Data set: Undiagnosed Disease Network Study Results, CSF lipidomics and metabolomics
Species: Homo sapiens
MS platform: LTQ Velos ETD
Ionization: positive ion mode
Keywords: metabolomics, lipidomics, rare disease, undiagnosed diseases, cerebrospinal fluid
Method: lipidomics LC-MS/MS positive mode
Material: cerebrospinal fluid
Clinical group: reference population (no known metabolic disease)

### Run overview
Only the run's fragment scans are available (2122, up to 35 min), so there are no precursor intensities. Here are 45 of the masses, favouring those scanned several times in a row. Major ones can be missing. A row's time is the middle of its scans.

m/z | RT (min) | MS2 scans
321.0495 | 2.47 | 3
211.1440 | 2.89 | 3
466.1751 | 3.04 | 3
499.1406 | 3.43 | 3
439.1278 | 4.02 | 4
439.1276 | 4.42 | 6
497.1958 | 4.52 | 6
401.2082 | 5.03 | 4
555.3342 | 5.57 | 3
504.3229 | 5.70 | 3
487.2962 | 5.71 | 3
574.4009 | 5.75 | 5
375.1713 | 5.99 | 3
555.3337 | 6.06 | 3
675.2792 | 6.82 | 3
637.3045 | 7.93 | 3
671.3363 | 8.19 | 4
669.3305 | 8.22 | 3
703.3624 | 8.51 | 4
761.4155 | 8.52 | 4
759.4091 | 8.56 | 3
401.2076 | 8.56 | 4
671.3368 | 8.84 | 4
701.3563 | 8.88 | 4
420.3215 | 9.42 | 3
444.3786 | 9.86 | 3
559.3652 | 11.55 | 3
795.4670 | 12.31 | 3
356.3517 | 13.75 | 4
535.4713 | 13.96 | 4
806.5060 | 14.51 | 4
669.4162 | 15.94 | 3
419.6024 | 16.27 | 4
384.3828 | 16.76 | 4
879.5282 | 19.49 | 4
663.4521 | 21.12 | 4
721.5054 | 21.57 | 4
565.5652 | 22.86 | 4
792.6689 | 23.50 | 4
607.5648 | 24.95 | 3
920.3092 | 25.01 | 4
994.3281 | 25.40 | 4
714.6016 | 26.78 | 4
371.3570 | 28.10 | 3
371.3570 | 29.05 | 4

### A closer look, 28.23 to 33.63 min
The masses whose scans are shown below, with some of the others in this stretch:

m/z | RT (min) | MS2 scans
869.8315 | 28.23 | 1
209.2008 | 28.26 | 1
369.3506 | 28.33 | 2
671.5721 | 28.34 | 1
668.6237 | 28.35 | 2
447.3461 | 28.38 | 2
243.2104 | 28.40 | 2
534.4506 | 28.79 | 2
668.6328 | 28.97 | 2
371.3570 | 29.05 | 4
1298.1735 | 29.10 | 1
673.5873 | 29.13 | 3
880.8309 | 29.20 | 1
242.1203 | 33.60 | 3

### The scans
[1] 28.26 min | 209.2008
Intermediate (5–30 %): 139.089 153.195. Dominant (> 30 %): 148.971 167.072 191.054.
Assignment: Composition C13H25N2+; not identified further. This scan alone may not settle the call. Some main peaks are unassigned, so the spectrum may be mixed.

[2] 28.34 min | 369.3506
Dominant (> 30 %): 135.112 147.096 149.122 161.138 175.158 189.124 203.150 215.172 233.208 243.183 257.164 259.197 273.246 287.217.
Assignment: Composition C27H45+; not identified further. This scan alone may not settle the call. Some main peaks are unassigned, so the spectrum may be mixed.

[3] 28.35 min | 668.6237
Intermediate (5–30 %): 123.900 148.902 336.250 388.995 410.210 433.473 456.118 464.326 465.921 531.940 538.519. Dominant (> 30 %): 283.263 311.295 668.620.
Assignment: Tentative composition C41H82NO5+. This scan alone may not settle the call.

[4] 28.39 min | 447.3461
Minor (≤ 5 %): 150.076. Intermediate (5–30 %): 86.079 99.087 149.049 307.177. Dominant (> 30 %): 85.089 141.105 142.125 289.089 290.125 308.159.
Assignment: Tentative composition C28H47O4+. This scan alone may not settle the call. Some main peaks are unassigned, so the spectrum may be mixed.

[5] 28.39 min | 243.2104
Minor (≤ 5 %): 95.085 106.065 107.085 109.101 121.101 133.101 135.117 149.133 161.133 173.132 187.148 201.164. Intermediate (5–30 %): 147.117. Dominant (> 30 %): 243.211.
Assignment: Fragment formulas: 161.133 C12H17+, 147.117 C11H15+, 135.117 C10H15+. Composition C18H27+; not identified further. Estimated probability 1.00.

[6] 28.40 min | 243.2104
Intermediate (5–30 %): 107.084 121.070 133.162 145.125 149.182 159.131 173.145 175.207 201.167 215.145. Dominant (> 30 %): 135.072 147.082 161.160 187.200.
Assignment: Composition C18H27+; not identified further. This scan alone may not settle the call. Some main peaks are unassigned, so the spectrum may be mixed.

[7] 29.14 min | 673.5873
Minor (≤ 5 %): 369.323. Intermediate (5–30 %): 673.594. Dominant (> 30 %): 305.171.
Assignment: Tentative composition C40H78N2NaO4+. Estimated probability 0.54.

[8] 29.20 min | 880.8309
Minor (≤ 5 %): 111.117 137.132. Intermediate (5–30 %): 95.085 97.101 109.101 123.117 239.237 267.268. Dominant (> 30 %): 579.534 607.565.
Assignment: Fragment formulas: 607.565 C39H75O4+, 579.534 C37H71O4+, 267.268 C18H35O+, 109.101 C8H13+, 97.101 C7H13+, 95.085 C7H11+. triacylglycerol; TG 52:0; C55H106O6; [M+NH4]+.

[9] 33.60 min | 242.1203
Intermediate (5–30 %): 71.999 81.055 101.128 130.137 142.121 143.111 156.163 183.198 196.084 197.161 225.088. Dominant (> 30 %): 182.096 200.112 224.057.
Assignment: Tentative composition C12H20NO2S+. This scan alone may not settle the call. Some main peaks are unassigned, so the spectrum may be mixed.

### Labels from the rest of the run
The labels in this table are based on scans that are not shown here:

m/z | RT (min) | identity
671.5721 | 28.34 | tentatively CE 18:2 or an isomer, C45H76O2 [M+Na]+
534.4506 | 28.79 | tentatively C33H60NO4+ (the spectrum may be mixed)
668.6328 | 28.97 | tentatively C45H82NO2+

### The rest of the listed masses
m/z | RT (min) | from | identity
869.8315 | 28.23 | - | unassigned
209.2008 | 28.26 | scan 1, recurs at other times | probably C13H25N2+ (the spectrum may be mixed) (perhaps background, or a peak's tail)
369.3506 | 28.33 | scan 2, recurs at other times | probably C27H45+ (the spectrum may be mixed) (perhaps background, or a peak's tail)
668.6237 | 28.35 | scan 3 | tentatively C41H82NO5+
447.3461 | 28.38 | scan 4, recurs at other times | tentatively C28H47O4+ (the spectrum may be mixed) (perhaps background, or a peak's tail)
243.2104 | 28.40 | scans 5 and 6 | C18H27+
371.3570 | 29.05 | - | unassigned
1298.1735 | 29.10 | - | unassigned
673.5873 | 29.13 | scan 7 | tentatively C40H78N2NaO4+
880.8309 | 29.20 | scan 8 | TG 52:0, C55H106O6 [M+NH4]+
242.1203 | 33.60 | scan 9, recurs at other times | tentatively C12H20NO2S+ (the spectrum may be mixed) (perhaps background, or a peak's tail)